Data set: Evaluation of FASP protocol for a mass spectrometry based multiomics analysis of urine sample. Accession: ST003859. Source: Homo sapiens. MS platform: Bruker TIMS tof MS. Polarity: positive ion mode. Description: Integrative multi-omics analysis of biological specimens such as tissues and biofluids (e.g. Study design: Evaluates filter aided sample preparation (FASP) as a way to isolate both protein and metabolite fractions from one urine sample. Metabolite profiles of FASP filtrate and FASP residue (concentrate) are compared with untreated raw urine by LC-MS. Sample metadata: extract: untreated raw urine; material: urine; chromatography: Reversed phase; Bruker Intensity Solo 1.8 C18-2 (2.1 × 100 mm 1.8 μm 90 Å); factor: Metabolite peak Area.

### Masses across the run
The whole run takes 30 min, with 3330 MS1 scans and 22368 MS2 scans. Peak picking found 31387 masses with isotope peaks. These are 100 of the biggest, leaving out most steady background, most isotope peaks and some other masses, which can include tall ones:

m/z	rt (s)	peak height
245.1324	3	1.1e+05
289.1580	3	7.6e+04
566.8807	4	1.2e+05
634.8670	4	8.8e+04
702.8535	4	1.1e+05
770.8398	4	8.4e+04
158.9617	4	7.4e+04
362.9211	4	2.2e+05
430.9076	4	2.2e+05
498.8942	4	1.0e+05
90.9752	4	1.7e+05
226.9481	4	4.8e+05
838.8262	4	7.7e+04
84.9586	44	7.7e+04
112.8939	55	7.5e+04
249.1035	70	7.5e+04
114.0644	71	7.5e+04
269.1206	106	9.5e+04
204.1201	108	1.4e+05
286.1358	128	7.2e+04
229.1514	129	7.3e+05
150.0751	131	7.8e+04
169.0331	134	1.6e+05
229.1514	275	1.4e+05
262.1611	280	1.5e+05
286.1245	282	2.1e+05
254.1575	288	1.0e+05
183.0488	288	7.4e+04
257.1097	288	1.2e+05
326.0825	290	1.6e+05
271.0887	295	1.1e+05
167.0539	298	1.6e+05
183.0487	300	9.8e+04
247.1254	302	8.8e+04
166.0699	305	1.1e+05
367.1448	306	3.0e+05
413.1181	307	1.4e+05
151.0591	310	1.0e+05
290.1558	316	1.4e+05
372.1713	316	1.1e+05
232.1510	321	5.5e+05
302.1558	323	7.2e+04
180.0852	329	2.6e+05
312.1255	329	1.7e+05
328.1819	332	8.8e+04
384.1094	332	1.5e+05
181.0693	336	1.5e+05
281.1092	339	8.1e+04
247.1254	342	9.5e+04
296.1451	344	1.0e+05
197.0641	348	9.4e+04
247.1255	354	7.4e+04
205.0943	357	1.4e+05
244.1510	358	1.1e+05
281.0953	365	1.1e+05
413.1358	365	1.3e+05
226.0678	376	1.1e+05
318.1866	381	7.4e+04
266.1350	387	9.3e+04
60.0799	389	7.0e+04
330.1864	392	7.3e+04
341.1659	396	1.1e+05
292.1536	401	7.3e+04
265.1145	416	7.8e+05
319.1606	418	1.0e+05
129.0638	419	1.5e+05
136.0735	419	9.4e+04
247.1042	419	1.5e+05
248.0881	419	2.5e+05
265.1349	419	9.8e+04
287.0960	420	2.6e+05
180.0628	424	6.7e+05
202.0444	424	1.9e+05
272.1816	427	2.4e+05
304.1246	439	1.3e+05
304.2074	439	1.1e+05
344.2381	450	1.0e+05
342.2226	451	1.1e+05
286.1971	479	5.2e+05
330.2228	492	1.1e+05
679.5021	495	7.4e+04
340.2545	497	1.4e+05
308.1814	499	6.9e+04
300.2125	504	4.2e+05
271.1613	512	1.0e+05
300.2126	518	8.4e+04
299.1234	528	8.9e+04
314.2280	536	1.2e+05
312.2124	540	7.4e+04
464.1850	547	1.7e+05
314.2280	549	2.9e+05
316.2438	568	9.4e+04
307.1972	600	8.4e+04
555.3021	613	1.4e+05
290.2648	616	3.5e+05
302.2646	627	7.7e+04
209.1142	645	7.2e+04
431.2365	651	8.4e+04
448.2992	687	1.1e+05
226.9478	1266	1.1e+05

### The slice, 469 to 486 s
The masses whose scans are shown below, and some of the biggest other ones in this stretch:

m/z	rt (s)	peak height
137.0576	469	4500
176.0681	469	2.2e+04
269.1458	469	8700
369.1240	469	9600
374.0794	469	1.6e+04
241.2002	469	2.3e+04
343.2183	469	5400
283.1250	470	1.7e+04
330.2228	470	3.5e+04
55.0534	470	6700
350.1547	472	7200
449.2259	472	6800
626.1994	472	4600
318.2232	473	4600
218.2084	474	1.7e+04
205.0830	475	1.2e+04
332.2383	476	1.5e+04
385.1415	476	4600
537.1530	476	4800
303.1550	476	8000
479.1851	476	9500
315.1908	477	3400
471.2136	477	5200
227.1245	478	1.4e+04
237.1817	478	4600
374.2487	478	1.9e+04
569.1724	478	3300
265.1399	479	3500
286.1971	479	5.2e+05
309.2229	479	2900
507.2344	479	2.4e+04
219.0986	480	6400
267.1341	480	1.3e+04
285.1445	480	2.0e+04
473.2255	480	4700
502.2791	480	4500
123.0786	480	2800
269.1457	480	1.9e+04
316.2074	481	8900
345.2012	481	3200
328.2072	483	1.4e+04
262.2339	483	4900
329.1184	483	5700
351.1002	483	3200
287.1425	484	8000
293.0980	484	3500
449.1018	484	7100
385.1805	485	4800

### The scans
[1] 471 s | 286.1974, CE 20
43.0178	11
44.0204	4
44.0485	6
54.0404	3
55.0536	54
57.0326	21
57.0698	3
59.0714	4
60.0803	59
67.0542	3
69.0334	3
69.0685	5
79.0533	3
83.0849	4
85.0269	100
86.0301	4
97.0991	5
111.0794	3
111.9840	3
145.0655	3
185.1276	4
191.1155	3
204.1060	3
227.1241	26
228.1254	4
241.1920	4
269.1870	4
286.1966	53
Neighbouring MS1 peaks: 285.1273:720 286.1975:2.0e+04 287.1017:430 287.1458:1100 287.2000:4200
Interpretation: Tentative composition C15H28NO4+.
Peaks:
286.1966 precursor
227.1241 C12H19O4+ (C3H9N lost)
97.0991 C7H13+ (C8H15NO4 lost)
85.0269 C4H5O2+
83.0849 C6H11+
69.0685 C5H9+
60.0803 C3H10N+
57.0326 C3H5O+
55.0536 C4H7+
44.0485 C2H6N+
43.0178 C2H3O+

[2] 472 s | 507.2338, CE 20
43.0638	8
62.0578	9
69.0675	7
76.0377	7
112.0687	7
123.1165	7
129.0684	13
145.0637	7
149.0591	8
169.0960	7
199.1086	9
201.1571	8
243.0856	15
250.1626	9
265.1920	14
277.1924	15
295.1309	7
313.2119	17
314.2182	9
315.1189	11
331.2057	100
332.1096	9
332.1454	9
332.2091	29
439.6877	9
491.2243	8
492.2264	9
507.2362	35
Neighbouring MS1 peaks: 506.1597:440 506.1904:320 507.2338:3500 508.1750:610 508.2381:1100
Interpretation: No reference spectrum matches. Formula: undetermined. Neutral losses: C6H8O6 to 331.2057. By mass alone: 76.0377 C2H6NO2+, 62.0578 C2H8NO+.

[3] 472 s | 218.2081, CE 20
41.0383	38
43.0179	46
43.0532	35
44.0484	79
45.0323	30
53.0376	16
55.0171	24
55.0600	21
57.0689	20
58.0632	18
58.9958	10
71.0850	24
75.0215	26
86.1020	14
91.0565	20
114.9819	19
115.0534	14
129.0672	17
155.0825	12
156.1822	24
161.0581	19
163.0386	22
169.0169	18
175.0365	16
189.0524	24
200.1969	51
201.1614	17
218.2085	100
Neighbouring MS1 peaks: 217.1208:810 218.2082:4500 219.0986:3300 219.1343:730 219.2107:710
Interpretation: Composition C12H28NO2+; not identified further. A better scan would help confirm this.

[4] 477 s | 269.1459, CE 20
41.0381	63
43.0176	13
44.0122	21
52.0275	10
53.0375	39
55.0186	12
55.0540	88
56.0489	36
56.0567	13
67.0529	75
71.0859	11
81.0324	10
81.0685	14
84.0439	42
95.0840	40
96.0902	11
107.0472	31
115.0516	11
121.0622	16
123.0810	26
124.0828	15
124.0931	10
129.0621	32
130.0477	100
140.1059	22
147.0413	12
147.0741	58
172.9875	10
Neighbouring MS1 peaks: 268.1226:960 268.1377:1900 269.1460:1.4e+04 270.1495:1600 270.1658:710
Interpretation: Ion C13H21N2O4+, likely [M+H]+ of C13H20N2O4; structure open.
Peaks:
147.0741 C5H11N2O3+ (C8H10O lost)
140.1059 C8H14NO+ (C5H7NO3 lost)
130.0477 C5H8NO3+ (C8H13NO lost)
123.0810 C8H11O+ (C5H10N2O3 lost)
107.0472 C7H7O+ (C6H14N2O3 lost)
95.0840 C7H11+ (C6H10N2O4 lost)
84.0439 C4H6NO+ (C9H15NO3 lost)
81.0685 C6H9+ (C7H12N2O4 lost)
81.0324 C5H5O+ (C8H16N2O3 lost)
71.0859 C5H11+ (C8H10N2O4 lost)
67.0529 C5H7+
56.0489 C3H6N+
55.0540 C4H7+
55.0186 C3H3O+
53.0375 C4H5+
44.0122 CH2NO+
43.0176 C2H3O+
41.0381 C3H5+

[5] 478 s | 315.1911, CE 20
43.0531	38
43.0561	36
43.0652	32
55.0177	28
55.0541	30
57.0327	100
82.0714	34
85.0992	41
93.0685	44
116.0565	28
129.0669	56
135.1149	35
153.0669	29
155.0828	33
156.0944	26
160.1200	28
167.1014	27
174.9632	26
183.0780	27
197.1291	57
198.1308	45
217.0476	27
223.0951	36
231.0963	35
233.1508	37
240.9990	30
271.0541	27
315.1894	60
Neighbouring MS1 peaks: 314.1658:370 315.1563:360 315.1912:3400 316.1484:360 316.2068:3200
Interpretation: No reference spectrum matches. Formula: undetermined. By mass alone: 85.0992 C6H13+, 57.0327 C3H5O+, 55.0541 C4H7+, 55.0177 C3H3O+, 43.0531 C3H7+.

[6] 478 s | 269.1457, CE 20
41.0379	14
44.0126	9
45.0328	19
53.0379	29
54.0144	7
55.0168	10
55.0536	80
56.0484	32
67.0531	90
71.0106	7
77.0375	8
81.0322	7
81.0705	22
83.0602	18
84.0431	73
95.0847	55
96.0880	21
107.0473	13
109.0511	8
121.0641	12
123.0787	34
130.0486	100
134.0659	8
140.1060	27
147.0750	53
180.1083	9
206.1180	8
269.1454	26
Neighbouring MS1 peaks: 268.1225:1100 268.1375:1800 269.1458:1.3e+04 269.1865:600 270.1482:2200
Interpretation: Ion C13H21N2O4+, likely [M+H]+ of C13H20N2O4; structure open.
Peaks:
269.1454 precursor
206.1180 C12H16NO2+ (CH5NO2 lost)
147.0750 C5H11N2O3+ (C8H10O lost)
140.1060 C8H14NO+ (C5H7NO3 lost)
130.0486 C5H8NO3+ (C8H13NO lost)
123.0787 C8H11O+ (C5H10N2O3 lost)
121.0641 C8H9O+ (C5H12N2O3 lost)
107.0473 C7H7O+ (C6H14N2O3 lost)
95.0847 C7H11+ (C6H10N2O4 lost)
84.0431 C4H6NO+ (C9H15NO3 lost)
83.0602 C4H7N2+ (C9H14O4 lost)
81.0705 C6H9+ (C7H12N2O4 lost)
81.0322 C5H5O+ (C8H16N2O3 lost)
77.0375 C6H5+ (C7H16N2O4 lost)
71.0106 C3H3O2+ (C10H18N2O2 lost)
67.0531 C5H7+
56.0484 C3H6N+
55.0536 C4H7+
55.0168 C3H3O+
53.0379 C4H5+
45.0328 C2H5O+
44.0126 CH2NO+
41.0379 C3H5+

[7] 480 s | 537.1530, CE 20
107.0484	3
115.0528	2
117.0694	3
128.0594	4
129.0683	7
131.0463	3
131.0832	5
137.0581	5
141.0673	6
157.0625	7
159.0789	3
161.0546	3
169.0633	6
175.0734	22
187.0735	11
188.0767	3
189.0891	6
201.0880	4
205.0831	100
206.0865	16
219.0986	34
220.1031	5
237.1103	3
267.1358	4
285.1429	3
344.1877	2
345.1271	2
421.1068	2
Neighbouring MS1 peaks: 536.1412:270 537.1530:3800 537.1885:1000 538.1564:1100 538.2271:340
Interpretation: Tentative composition C25H29O13+.
Peaks:
219.0986 C13H15O3+
205.0831 C12H13O3+
189.0891 C12H13O2+
187.0735 C12H11O2+
175.0734 C11H11O2+
169.0633 C12H9O+
157.0625 C11H9O+
141.0673 C11H9+
137.0581 C8H9O2+
131.0832 C10H11+
129.0683 C10H9+

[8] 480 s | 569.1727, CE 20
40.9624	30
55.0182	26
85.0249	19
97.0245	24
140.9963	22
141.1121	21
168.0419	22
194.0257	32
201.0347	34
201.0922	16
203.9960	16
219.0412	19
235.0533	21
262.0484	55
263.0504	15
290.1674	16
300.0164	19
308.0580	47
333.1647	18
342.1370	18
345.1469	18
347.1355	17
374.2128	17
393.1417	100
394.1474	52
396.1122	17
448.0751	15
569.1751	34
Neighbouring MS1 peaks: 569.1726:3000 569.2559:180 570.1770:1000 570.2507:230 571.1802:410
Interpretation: Tentative composition C28H29N2O11+. Likely class: Camptothecins.
Peaks:
569.1751 precursor
394.1474 C19H24NO8+ (C9H5NO3 lost)
393.1417 C22H21N2O5+ (C6H8O6 lost)
374.2128 C25H28NO2+ (C3HNO9 lost)
308.0580 C10H14NO10+
201.0922 C13H13O2+
168.0419 C11H6NO+
55.0182 C3H3O+
Ranked candidates for C28H28N2O11 [M+H]+:
SN38 glucuronide, CCc1c2c(nc3ccc(OC4OC(C(=O)O)C(O)C(O)C4O)cc13)-c1cc3c(c(=O)n1C2)COC(=O)C3(O)CC 0.49
other 0.51

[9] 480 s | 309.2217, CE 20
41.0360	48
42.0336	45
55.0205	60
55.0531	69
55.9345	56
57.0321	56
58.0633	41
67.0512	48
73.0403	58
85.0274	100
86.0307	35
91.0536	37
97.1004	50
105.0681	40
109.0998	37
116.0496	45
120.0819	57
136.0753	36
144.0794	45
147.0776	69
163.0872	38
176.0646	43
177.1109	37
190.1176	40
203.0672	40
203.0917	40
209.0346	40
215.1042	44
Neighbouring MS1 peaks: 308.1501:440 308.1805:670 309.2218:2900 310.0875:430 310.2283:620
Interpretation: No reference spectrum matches. Formula: undetermined. By mass alone: 97.1004 C7H13+, 73.0403 C2H5N2O+, 58.0633 C3H8N+, 57.0321 C3H5O+, 55.0531 C4H7+, 42.0336 C2H4N+.

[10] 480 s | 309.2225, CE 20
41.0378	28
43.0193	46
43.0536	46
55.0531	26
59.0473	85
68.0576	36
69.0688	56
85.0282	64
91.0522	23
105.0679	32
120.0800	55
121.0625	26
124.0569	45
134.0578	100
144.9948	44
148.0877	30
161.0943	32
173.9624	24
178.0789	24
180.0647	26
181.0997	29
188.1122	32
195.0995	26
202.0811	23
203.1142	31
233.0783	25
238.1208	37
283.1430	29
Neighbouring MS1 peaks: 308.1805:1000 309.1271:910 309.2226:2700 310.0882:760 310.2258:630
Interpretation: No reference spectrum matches. Formula: undetermined. By mass alone: 69.0688 C5H9+, 59.0473 C3H7O+, 55.0531 C4H7+, 43.0536 C3H7+, 43.0193 C2H3O+, 41.0378 C3H5+. The spectrum may be mixed.

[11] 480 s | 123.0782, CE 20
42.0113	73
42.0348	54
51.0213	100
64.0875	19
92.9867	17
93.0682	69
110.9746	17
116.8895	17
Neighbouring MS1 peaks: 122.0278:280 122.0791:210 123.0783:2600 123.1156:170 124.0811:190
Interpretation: Comes out with scan 6, whose fragments include this mass, so it may be a piece formed before the scan. Without that clue: Tentative composition C8H11O+. A better scan would help confirm this.
Peaks:
93.0682 C7H9+ (CH2O lost)
51.0213 C4H3+ (C4H8O lost)
Ranked candidates for C8H10O [M+H]+:
2,6-Xylenol, Cc1cccc(C)c1O 0.11
3,4-Xylenol, Cc1ccc(O)cc1C 0.03
2,4-dimethylphenol, Cc1ccc(O)c(C)c1 0.03
other 0.83

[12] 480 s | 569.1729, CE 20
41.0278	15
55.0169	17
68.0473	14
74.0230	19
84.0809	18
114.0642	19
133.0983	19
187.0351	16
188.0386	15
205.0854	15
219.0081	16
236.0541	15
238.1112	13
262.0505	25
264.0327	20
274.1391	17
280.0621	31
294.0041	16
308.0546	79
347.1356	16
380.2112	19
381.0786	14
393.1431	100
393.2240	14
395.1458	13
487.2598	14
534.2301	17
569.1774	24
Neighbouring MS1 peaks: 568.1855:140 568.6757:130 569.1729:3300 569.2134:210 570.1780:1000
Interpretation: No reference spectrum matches. Tentative formulas, best first: C32H26N4NaO5+ 0.27. Neutral losses: C6H8O6 to 393.1431. By mass alone: 84.0809 C5H10N+, 74.0230 C2H4NO2+, 55.0169 C3H3O+. Commonly read as 84.0809 (lysine or pipecolate immonium), though other structures fit.

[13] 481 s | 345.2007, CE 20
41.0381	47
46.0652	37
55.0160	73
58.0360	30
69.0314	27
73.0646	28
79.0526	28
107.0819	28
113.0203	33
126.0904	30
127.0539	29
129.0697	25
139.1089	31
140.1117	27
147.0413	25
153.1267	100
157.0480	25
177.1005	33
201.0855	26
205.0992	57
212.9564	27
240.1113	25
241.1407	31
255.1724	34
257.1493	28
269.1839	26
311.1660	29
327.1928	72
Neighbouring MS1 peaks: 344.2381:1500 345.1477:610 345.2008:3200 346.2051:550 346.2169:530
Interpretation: Tentative composition C21H29O4+. A better scan would help confirm this.
Peaks:
327.1928 C21H27O3+ (H2O lost)
311.1660 C20H23O3+
257.1493 C17H21O2+ (C4H8O2 lost)
255.1724 C18H23O+ (C3H6O3 lost)
241.1407 C13H21O4+ (C8H8 lost)
157.0480 C7H9O4+ (C14H20 lost)
153.1267 C10H17O+ (C11H12O3 lost)
129.0697 C10H9+
127.0539 C10H7+
79.0526 C6H7+
73.0646 C4H9O+
69.0314 C4H5O+
55.0160 C3H3O+
41.0381 C3H5+

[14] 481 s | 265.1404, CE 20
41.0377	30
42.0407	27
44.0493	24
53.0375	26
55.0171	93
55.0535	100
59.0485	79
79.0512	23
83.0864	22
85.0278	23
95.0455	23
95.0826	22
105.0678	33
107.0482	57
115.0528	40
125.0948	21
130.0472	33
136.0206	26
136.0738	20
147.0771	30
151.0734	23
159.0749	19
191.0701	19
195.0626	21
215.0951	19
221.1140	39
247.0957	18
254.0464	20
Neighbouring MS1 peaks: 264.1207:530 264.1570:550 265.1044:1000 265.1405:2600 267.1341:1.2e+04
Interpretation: Ion C15H21O4+, likely [M+H]+ of C15H20O4; structure open. A better scan would help confirm this.
Peaks:
221.1140 C13H17O3+ (C2H4O lost)
195.0626 C10H11O4+ (C5H10 lost)
191.0701 C11H11O3+ (C4H10O lost)
151.0734 C9H11O2+ (C6H10O2 lost)
125.0948 C8H13O+ (C7H8O3 lost)
115.0528 C9H7+ (C6H14O4 lost)
107.0482 C7H7O+ (C8H14O3 lost)
105.0678 C8H9+ (C7H12O4 lost)
85.0278 C4H5O2+ (C11H16O2 lost)
83.0864 C6H11+ (C9H10O4 lost)
59.0485 C3H7O+
55.0535 C4H7+
55.0171 C3H3O+
53.0375 C4H5+
41.0377 C3H5+

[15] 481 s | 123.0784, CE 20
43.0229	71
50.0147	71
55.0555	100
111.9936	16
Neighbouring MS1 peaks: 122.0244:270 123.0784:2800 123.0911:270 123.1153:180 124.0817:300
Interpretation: Comes out with scan 6, whose fragments include this mass, so it may be a piece formed before the scan. Without that clue: Tentative composition C8H11O+. A better scan would help confirm this.
Peaks:
55.0555 C4H7+ (C4H4O lost)
Ranked candidates for C8H10O [M+H]+:
2,6-Xylenol, Cc1cccc(C)c1O 0.11
3,4-Xylenol, Cc1ccc(O)cc1C 0.03
2,4-dimethylphenol, Cc1ccc(O)c(C)c1 0.03
other 0.83

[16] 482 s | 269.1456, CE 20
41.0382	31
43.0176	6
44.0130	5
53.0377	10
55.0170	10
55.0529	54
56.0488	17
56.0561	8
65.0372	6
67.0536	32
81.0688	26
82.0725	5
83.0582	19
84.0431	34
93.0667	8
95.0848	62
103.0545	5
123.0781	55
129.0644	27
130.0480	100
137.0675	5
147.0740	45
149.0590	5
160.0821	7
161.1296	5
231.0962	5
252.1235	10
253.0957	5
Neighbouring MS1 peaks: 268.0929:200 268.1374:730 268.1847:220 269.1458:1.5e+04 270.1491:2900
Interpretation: Ion C13H21N2O4+, likely [M+H]+ of C13H20N2O4; structure open.
Peaks:
252.1235 C13H18NO4+ (NH3 lost)
149.0590 C9H9O2+ (C4H12N2O2 lost)
147.0740 C5H11N2O3+ (C8H10O lost)
130.0480 C5H8NO3+ (C8H13NO lost)
129.0644 C5H9N2O2+ (C8H12O2 lost)
123.0781 C8H11O+ (C5H10N2O3 lost)
103.0545 C8H7+ (C5H14N2O4 lost)
95.0848 C7H11+ (C6H10N2O4 lost)
93.0667 C2H9N2O2+ (C11H12O2 lost)
84.0431 C4H6NO+ (C9H15NO3 lost)
83.0582 C4H7N2+ (C9H14O4 lost)
81.0688 C6H9+ (C7H12N2O4 lost)
67.0536 C5H7+
65.0372 C5H5+
56.0488 C3H6N+
55.0529 C4H7+
55.0170 C3H3O+
53.0377 C4H5+
44.0130 CH2NO+
43.0176 C2H3O+
41.0382 C3H5+

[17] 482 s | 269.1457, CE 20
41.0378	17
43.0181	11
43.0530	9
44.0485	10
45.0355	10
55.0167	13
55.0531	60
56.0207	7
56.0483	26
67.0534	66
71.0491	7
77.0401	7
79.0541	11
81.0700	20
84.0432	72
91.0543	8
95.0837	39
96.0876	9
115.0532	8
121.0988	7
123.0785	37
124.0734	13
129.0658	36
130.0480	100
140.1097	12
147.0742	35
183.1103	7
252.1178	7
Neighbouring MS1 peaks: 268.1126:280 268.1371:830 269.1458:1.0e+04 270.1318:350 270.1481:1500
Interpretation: Ion C13H21N2O4+, likely [M+H]+ of C13H20N2O4; structure open.
Peaks:
183.1103 C9H15N2O2+ (C4H6O2 lost)
147.0742 C5H11N2O3+ (C8H10O lost)
130.0480 C5H8NO3+ (C8H13NO lost)
129.0658 C5H9N2O2+ (C8H12O2 lost)
124.0734 C7H10NO+ (C6H11NO3 lost)
123.0785 C8H11O+ (C5H10N2O3 lost)
121.0988 C9H13+ (C4H8N2O4 lost)
115.0532 C9H7+
95.0837 C7H11+ (C6H10N2O4 lost)
91.0543 C7H7+ (C6H14N2O4 lost)
84.0432 C4H6NO+ (C9H15NO3 lost)
81.0700 C6H9+ (C7H12N2O4 lost)
79.0541 C6H7+ (C7H14N2O4 lost)
77.0401 C6H5+ (C7H16N2O4 lost)
71.0491 C4H7O+ (C9H14N2O3 lost)
67.0534 C5H7+
56.0483 C3H6N+
55.0531 C4H7+
55.0167 C3H3O+
44.0485 C2H6N+
43.0530 C3H7+
43.0181 C2H3O+
41.0378 C3H5+

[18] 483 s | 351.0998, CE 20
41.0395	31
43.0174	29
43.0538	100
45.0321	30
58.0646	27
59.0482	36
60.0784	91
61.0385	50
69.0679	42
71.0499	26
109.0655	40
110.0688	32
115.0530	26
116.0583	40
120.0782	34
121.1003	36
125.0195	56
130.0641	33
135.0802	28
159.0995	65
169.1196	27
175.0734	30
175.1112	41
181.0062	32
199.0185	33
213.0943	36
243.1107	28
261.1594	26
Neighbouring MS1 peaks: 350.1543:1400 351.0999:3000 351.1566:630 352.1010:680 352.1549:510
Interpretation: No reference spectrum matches. Formula: undetermined. By mass alone: 69.0679 C5H9+, 59.0482 C3H7O+, 58.0646 C3H8N+, 45.0321 C2H5O+, 43.0538 C3H7+, 43.0174 C2H3O+, 41.0395 C3H5+.

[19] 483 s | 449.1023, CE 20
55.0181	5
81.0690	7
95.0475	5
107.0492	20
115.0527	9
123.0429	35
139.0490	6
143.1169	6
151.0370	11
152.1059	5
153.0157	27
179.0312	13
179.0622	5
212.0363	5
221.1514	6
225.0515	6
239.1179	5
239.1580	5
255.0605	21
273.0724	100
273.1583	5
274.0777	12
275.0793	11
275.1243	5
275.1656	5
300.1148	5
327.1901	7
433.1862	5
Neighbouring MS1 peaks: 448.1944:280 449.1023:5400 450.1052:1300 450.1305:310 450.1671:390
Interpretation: Composition C21H21O11+; not identified further.
Peaks:
273.0724 C15H13O5+ (C6H8O6 lost)
225.0515 C14H9O3+
179.0312 C9H7O4+
153.0157 C7H5O4+
151.0370 C8H7O3+
123.0429 C7H7O2+
115.0527 C9H7+
107.0492 C7H7O+
95.0475 C6H7O+
81.0690 C6H9+
55.0181 C3H3O+

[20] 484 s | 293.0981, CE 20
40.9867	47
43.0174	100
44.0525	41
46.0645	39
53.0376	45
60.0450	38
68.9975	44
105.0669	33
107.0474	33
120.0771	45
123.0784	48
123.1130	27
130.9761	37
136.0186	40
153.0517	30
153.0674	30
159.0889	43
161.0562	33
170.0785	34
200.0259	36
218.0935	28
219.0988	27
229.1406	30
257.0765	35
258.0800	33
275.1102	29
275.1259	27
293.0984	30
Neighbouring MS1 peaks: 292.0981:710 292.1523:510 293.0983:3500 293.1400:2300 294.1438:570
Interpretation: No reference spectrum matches. Formula: undetermined. Neutral losses: 2 H2O to 257.0765, C2H2O3 to 219.0988, C5H8O4 to 161.0562. By mass alone: 60.0450 C2H6NO+, 46.0645 C2H8N+, 43.0174 C2H3O+.

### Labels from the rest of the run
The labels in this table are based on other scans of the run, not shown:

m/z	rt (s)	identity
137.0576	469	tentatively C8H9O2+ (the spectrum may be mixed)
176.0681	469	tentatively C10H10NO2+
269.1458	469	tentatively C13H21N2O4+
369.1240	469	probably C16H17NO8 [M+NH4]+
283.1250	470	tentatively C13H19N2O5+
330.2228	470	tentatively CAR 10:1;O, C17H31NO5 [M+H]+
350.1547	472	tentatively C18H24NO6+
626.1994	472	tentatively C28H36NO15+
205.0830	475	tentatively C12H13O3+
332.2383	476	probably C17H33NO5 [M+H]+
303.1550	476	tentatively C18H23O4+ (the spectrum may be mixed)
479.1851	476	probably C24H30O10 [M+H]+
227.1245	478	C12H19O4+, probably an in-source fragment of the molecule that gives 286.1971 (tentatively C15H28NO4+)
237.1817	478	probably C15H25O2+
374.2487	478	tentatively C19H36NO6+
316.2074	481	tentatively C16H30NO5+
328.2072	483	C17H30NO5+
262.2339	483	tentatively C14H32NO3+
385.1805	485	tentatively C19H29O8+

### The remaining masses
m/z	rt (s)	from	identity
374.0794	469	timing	probably [M+Na]+ of the molecule that gives 369.1240 (C16H17NO8)
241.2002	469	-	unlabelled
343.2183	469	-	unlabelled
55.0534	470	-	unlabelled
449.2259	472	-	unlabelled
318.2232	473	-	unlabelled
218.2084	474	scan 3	probably C12H28NO2+
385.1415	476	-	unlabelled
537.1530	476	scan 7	tentatively C25H29O13+
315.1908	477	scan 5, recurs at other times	unlabelled (perhaps background, or a peak's tail)
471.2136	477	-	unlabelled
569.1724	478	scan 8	tentatively C28H29N2O11+
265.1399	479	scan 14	probably C15H20O4 [M+H]+
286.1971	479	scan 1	tentatively C15H28NO4+
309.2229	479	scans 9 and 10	unlabelled
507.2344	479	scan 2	unlabelled
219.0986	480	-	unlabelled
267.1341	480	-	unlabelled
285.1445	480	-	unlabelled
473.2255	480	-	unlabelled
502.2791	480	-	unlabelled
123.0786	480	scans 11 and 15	tentatively C8H11O+
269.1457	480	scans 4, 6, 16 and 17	probably C13H20N2O4 [M+H]+
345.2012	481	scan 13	tentatively C21H29O4+
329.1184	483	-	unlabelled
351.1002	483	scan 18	unlabelled
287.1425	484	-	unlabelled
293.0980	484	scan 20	unlabelled
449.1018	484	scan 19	C21H21O11+

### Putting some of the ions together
- At 469 s, 2 masses probably come from one molecule, C16H17NO8: 369.1240 [M+NH4]+ and 374.0794 [M+Na]+.